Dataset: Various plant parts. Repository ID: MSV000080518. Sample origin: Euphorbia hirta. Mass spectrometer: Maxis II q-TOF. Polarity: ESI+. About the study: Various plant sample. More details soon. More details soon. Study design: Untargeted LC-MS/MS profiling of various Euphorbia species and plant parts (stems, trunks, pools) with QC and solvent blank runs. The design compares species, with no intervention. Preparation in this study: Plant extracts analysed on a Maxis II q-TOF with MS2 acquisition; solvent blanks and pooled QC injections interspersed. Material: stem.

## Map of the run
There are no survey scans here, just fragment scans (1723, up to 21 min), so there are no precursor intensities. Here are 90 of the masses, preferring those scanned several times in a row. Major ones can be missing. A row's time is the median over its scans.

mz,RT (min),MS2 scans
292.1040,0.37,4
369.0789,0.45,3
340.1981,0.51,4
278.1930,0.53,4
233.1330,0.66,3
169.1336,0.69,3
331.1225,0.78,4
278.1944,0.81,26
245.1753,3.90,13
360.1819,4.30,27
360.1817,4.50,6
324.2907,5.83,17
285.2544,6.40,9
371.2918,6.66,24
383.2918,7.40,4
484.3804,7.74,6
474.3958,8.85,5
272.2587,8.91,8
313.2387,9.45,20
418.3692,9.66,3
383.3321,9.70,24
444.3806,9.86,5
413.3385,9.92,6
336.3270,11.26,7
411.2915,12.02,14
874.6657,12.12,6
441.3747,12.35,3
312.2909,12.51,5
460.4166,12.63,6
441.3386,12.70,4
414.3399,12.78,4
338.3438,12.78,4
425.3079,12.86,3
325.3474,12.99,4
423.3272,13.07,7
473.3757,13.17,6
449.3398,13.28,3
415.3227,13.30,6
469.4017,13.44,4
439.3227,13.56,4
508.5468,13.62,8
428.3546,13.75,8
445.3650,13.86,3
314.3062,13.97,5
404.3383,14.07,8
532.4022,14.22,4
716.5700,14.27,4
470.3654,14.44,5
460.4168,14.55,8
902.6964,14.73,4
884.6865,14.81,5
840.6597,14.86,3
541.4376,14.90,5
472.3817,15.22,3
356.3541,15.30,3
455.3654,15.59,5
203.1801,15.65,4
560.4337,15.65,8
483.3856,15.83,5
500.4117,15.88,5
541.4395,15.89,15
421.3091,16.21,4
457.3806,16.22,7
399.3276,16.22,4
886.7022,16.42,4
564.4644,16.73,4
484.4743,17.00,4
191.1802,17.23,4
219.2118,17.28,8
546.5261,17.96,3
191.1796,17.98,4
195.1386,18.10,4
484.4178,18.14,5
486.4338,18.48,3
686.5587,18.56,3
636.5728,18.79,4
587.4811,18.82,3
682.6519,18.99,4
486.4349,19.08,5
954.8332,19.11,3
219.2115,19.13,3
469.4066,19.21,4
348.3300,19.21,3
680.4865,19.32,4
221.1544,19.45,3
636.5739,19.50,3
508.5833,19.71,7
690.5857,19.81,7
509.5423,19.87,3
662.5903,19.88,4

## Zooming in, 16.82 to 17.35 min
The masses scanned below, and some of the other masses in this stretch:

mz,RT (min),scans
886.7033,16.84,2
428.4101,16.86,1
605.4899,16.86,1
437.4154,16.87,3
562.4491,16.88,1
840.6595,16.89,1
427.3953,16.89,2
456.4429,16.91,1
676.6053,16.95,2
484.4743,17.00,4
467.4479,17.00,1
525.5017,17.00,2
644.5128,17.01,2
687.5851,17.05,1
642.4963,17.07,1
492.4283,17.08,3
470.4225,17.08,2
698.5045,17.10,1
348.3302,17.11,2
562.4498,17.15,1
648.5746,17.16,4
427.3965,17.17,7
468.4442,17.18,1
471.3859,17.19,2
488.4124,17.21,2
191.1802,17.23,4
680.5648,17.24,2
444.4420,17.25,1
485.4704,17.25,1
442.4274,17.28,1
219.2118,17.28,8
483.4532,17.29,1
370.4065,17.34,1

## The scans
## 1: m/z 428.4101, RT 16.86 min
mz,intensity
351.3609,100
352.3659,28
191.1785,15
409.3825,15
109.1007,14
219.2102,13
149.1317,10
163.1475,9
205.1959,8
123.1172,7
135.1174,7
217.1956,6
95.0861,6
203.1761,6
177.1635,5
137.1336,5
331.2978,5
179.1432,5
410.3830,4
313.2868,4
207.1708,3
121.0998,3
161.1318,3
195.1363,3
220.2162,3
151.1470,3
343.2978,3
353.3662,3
Ion formula probably C26H54NO3+.
Peaks:
- m/z 95.0861 C7H11+
- m/z 109.1007 C8H13+
- m/z 163.1475 C12H19+
- m/z 177.1635 C13H21+
- m/z 179.1432 C12H19O+
- m/z 191.1785 C14H23+
- m/z 219.2102 C16H27+
- m/z 351.3609 C24H47O+ loss of C2H7NO2

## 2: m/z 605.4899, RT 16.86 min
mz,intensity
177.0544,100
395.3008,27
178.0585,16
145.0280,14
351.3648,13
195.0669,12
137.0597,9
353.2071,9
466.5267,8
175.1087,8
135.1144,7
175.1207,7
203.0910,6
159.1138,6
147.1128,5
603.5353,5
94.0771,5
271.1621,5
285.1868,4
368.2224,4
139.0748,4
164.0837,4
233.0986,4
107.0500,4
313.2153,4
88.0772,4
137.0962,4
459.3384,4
Composition C36H65N2O5+; not identified further. This ion alone may not settle the call.
Peaks:
- m/z 137.0597 C8H9O2+
- m/z 145.0280 C9H5O2+
- m/z 147.1128 C6H15N2O2+
- m/z 177.0544 C10H9O3+
- m/z 195.0669 C13H9NO+•
- m/z 203.0910 C9H15O5+
- m/z 353.2071 C18H29N2O5+
- m/z 395.3008 C23H41NO4+•

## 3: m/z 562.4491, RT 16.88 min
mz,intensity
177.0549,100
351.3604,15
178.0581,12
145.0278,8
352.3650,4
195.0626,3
C34H60NO5+; most likely C34H56O5 as [M+NH4]+. No structure assigned. Class: Cinnamic acids and derivatives.
Peaks:
- m/z 145.0278 C9H5O2+
- m/z 177.0549 C10H9O3+
- m/z 351.3604 C24H47O+

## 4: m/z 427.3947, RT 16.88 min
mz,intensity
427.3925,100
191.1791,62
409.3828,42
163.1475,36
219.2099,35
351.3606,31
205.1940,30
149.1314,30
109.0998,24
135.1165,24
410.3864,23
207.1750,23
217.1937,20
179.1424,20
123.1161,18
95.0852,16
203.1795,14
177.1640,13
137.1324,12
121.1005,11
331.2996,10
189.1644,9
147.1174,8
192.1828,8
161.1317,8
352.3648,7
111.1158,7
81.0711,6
C30H51O+; most likely C30H50O as [M+H]+. No structure assigned. Class: Prenol lipids.
Peaks:
- m/z 95.0852 C7H11+
- m/z 109.0998 C8H13+
- m/z 111.1158 C8H15+
- m/z 137.1324 C10H17+
- m/z 161.1317 C12H17+
- m/z 163.1475 C12H19+
- m/z 177.1640 C13H21+
- m/z 179.1424 C12H19O+
- m/z 191.1791 C14H23+
- m/z 203.1795 C15H23+
- m/z 205.1940 C15H25+
- m/z 217.1937 C16H25+
- m/z 219.2099 C16H27+
- m/z 331.2996 C23H39O+ loss of C7H12
- m/z 351.3606 C24H47O+ loss of C6H4
- m/z 409.3828 C30H49+ loss of H2O
- m/z 427.3925 precursor

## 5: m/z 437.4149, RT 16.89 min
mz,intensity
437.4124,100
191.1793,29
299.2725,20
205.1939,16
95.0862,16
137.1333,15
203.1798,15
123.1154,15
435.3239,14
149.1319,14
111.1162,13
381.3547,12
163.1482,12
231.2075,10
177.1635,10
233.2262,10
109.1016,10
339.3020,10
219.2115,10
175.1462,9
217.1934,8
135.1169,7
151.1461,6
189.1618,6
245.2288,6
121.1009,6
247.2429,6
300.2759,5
Tentative formulas, best first: C32H53+ 0.61. If C32H53+: fragment formulas: 339.3020 C25H39+, 299.2725 C22H35+, 233.2262 C17H29+, 217.1934 C16H25+, 205.1939 C15H25+, 203.1798 C15H23+, 191.1793 C14H23+, 177.1635 C13H21+, 163.1482 C12H19+, 111.1162 C8H15+, 109.1016 C8H13+, 95.0862 C7H11+. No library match.

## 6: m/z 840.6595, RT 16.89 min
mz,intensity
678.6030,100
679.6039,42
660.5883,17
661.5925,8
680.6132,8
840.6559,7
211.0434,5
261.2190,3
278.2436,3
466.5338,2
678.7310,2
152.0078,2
Probably HexCer 42:3;O4, C48H89NO10, as [M+H]+.
Peaks:
- m/z 211.0434 C6H11O8+
- m/z 660.5883 C42H78NO4+
- m/z 678.6030 C42H80NO5+
- m/z 680.6132 C42H82NO5+
- m/z 840.6559 precursor

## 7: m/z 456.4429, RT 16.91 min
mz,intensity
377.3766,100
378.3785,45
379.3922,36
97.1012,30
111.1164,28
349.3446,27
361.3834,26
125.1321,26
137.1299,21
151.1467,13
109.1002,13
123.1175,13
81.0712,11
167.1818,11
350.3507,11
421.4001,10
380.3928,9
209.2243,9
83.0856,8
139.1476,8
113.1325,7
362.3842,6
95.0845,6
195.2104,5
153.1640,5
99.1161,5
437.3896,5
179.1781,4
C28H58NO3+; most likely C28H54O3 as [M+NH4]+. No structure assigned.
Peaks:
- m/z 83.0856 C6H11+
- m/z 95.0845 C7H11+
- m/z 97.1012 C7H13+
- m/z 99.1161 C7H15+
- m/z 109.1002 C8H13+
- m/z 111.1164 C8H15+
- m/z 113.1325 C8H17+
- m/z 125.1321 C9H17+
- m/z 139.1476 C10H19+
- m/z 151.1467 C11H19+
- m/z 153.1640 C11H21+
- m/z 179.1781 C13H23+
- m/z 195.2104 C14H27+
- m/z 361.3834 C26H49+
- m/z 377.3766 C26H49O+
- m/z 379.3922 C26H51O+ loss of C2H7NO2
- m/z 421.4001 C28H53O2+ loss of H2O + NH3

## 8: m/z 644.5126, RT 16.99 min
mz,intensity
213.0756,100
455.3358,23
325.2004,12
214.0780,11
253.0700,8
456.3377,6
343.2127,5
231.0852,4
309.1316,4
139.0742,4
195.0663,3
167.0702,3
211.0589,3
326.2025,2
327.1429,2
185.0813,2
Ion formula probably C36H70NO8+.
Peaks:
- m/z 213.0756 C10H13O5+
- m/z 253.0700 C12H13O6+
- m/z 325.2004 C18H29O5+
- m/z 455.3358 C26H47O6+

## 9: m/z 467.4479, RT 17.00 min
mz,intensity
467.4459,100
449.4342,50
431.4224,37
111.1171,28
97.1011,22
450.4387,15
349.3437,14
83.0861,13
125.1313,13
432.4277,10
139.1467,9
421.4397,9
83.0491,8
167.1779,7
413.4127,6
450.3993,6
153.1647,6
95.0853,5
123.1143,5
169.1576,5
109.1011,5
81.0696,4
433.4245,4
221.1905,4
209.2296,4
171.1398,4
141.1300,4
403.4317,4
Composition C30H59O3+; not identified further.
Peaks:
- m/z 81.0696 C6H9+
- m/z 83.0491 C5H7O+
- m/z 83.0861 C6H11+
- m/z 95.0853 C7H11+
- m/z 97.1011 C7H13+
- m/z 109.1011 C8H13+
- m/z 111.1171 C8H15+
- m/z 125.1313 C9H17+
- m/z 139.1467 C10H19+
- m/z 167.1779 C12H23+
- m/z 169.1576 C11H21O+
- m/z 349.3437 C24H45O+
- m/z 413.4127 C30H53+ loss of 3 H2O
- m/z 421.4397 C29H57O+ loss of CH2O2
- m/z 431.4224 C30H55O+ loss of 2 H2O
- m/z 449.4342 C30H57O2+ loss of H2O
- m/z 467.4459 precursor

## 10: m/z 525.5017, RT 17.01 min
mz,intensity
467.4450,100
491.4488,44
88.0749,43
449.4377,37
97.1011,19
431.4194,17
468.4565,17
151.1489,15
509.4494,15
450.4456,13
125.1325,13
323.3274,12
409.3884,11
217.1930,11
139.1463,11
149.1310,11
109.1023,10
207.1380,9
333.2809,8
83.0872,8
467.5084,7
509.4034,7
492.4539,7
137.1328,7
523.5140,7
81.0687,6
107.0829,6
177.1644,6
Composition C32H65N2O3+; not identified further. This ion alone may not settle the call.
Peaks:
- m/z 81.0687 C6H9+
- m/z 88.0749 C4H10NO+
- m/z 97.1011 C7H13+
- m/z 125.1325 C9H17+
- m/z 137.1328 C10H17+
- m/z 207.1380 C13H19O2+
- m/z 217.1930 C16H25+
- m/z 431.4194 C25H55N2O3+ loss of C7H10
- m/z 467.4450 C30H59O3+ loss of C2H6N2

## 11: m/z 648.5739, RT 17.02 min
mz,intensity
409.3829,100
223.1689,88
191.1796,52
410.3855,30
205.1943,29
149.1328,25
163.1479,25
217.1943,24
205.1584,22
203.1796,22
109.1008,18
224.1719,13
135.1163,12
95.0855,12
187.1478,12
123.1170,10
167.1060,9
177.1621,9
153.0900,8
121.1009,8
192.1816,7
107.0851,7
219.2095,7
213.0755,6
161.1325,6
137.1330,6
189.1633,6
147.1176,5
Ion formula probably C44H74NO2+.
Peaks:
- m/z 95.0855 C7H11+
- m/z 107.0851 C8H11+
- m/z 109.1008 C8H13+
- m/z 153.0900 C9H13O2+
- m/z 161.1325 C12H17+
- m/z 163.1479 C12H19+
- m/z 167.1060 C10H15O2+
- m/z 177.1621 C13H21+
- m/z 187.1478 C14H19+
- m/z 189.1633 C14H21+
- m/z 191.1796 C14H23+
- m/z 203.1796 C15H23+
- m/z 205.1584 C14H21O+
- m/z 205.1943 C15H25+
- m/z 217.1943 C16H25+
- m/z 219.2095 C16H27+
- m/z 223.1689 C14H23O2+
- m/z 409.3829 C30H49+

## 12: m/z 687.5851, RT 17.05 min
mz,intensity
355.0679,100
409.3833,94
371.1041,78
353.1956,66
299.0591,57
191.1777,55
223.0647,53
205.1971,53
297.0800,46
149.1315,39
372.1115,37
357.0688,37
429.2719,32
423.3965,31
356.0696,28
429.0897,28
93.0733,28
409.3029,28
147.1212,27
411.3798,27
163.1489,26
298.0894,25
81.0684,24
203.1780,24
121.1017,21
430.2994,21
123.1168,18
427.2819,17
No formula scored well. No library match.

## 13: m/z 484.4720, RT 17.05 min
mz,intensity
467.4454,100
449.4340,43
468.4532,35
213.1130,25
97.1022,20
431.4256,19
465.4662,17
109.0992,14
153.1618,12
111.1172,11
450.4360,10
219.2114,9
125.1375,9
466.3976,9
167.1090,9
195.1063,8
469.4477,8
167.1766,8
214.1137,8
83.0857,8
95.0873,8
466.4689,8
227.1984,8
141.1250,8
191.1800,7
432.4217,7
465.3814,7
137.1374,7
Ion formula probably C30H62NO3+. Class: Fatty Acyls.
Peaks:
- m/z 83.0857 C6H11+
- m/z 111.1172 C8H15+
- m/z 227.1984 C14H27O2+
- m/z 431.4256 C30H55O+ loss of 2 H2O + NH3
- m/z 449.4340 C30H57O2+ loss of H2O + NH3
- m/z 467.4454 C30H59O3+ loss of NH3

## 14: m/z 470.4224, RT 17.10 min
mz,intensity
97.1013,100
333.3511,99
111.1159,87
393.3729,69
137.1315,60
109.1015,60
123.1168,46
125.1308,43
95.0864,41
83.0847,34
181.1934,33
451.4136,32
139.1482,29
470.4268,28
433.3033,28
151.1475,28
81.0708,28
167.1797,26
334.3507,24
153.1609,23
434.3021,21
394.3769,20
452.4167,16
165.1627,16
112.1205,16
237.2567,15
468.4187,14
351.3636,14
C28H56NO4+; most likely C28H52O4 as [M+NH4]+. No structure assigned.
Peaks:
- m/z 83.0847 C6H11+
- m/z 97.1013 C7H13+
- m/z 109.1015 C8H13+
- m/z 111.1159 C8H15+
- m/z 137.1315 C10H17+
- m/z 139.1482 C10H19+
- m/z 151.1475 C11H19+
- m/z 165.1627 C12H21+
- m/z 167.1797 C12H23+
- m/z 181.1934 C13H25+
- m/z 237.2567 C17H33+
- m/z 333.3511 C24H45+
- m/z 393.3729 C26H49O2+ loss of C2H7NO2
Structure candidates for C28H52O4 [M+NH4]+, most likely first:
- [(Z)-24-acetyloxytetracos-15-enyl] acetate, CC(=O)OCCCCCCCCC=CCCCCCCCCCCCCCCOC(C)=O (12%)
- not listed (88%)

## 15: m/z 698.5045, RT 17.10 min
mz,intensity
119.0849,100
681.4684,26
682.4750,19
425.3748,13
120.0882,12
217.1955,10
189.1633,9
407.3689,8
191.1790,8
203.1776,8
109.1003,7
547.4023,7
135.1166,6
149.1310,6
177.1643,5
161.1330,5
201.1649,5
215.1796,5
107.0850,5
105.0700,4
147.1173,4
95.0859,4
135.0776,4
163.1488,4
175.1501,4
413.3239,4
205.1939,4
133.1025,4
Ion formula probably C42H68NO7+. A better scan would help confirm this.
Peaks:
- m/z 95.0859 C7H11+
- m/z 105.0700 C8H9+
- m/z 107.0850 C8H11+
- m/z 109.1003 C8H13+
- m/z 119.0849 C9H11+
- m/z 189.1633 C14H21+
- m/z 191.1790 C14H23+
- m/z 203.1776 C15H23+
- m/z 215.1796 C16H23+
- m/z 217.1955 C16H25+
- m/z 425.3748 C30H49O+
- m/z 681.4684 C42H65O7+ loss of NH3
- m/z 682.4750 C42H66O7+•
Structure candidates for C42H64O7 [M+NH4]+, most likely first:
- CCCCCCCCCCCCCCCCCC(=O)OCC(O)C1OC(c2ccc(C)c(C)c2)OC2COC(c3ccc(C)c(C)c3)OC21 (21%)
- not listed (79%)

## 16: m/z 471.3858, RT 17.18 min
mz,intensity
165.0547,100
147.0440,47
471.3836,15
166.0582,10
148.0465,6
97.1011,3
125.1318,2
Ion formula probably C31H51O3+.
Peaks:
- m/z 147.0440 C9H7O2+
- m/z 165.0547 C9H9O3+
- m/z 471.3836 precursor

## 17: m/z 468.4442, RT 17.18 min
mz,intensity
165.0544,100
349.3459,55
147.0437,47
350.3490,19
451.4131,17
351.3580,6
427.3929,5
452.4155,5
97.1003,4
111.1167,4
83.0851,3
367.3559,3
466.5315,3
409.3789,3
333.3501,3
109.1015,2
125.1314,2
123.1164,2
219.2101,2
C29H58NO3+; most likely C29H54O3 as [M+NH4]+. No structure assigned.

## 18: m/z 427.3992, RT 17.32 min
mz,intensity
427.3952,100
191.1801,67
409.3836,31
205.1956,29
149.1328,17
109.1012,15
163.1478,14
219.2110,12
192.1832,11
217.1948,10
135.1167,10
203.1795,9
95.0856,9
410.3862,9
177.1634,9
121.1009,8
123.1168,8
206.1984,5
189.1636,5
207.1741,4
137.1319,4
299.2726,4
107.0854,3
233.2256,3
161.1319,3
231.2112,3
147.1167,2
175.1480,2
Fragments with one fitting formula: 163.1478 C12H19+, 137.1319 C10H17+, 109.1012 C8H13+, 95.0856 C7H11+. No formula scored well. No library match.

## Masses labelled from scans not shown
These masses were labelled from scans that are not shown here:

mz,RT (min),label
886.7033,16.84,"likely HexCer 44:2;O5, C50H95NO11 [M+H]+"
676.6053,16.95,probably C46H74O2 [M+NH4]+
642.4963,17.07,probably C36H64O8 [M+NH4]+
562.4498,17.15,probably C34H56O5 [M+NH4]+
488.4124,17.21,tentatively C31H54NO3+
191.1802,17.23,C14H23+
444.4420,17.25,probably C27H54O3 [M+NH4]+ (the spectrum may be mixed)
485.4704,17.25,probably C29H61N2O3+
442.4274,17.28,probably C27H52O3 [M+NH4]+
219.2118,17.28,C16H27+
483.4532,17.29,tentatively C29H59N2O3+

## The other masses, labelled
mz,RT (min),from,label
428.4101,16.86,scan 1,tentatively C26H54NO3+
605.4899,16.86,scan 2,probably C36H65N2O5+
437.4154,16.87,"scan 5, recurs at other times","unknown (perhaps background, or a peak's tail)"
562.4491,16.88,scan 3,probably C34H56O5 [M+NH4]+
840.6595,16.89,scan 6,"likely HexCer 42:3;O4, C48H89NO10 [M+H]+"
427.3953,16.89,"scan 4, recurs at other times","probably C30H50O [M+H]+ (perhaps background, or a peak's tail)"
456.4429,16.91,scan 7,probably C28H54O3 [M+NH4]+
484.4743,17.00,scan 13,tentatively C30H62NO3+
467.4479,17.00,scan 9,C30H59O3+
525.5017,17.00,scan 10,probably C32H65N2O3+
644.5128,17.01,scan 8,tentatively C36H70NO8+
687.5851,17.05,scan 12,unknown
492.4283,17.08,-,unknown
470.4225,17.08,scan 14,probably C28H52O4 [M+NH4]+
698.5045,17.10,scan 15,tentatively C42H68NO7+
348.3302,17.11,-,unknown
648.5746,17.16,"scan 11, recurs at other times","tentatively C44H74NO2+ (perhaps background, or a peak's tail)"
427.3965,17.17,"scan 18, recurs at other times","unknown (perhaps background, or a peak's tail)"
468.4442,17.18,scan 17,probably C29H54O3 [M+NH4]+
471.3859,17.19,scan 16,tentatively C31H51O3+
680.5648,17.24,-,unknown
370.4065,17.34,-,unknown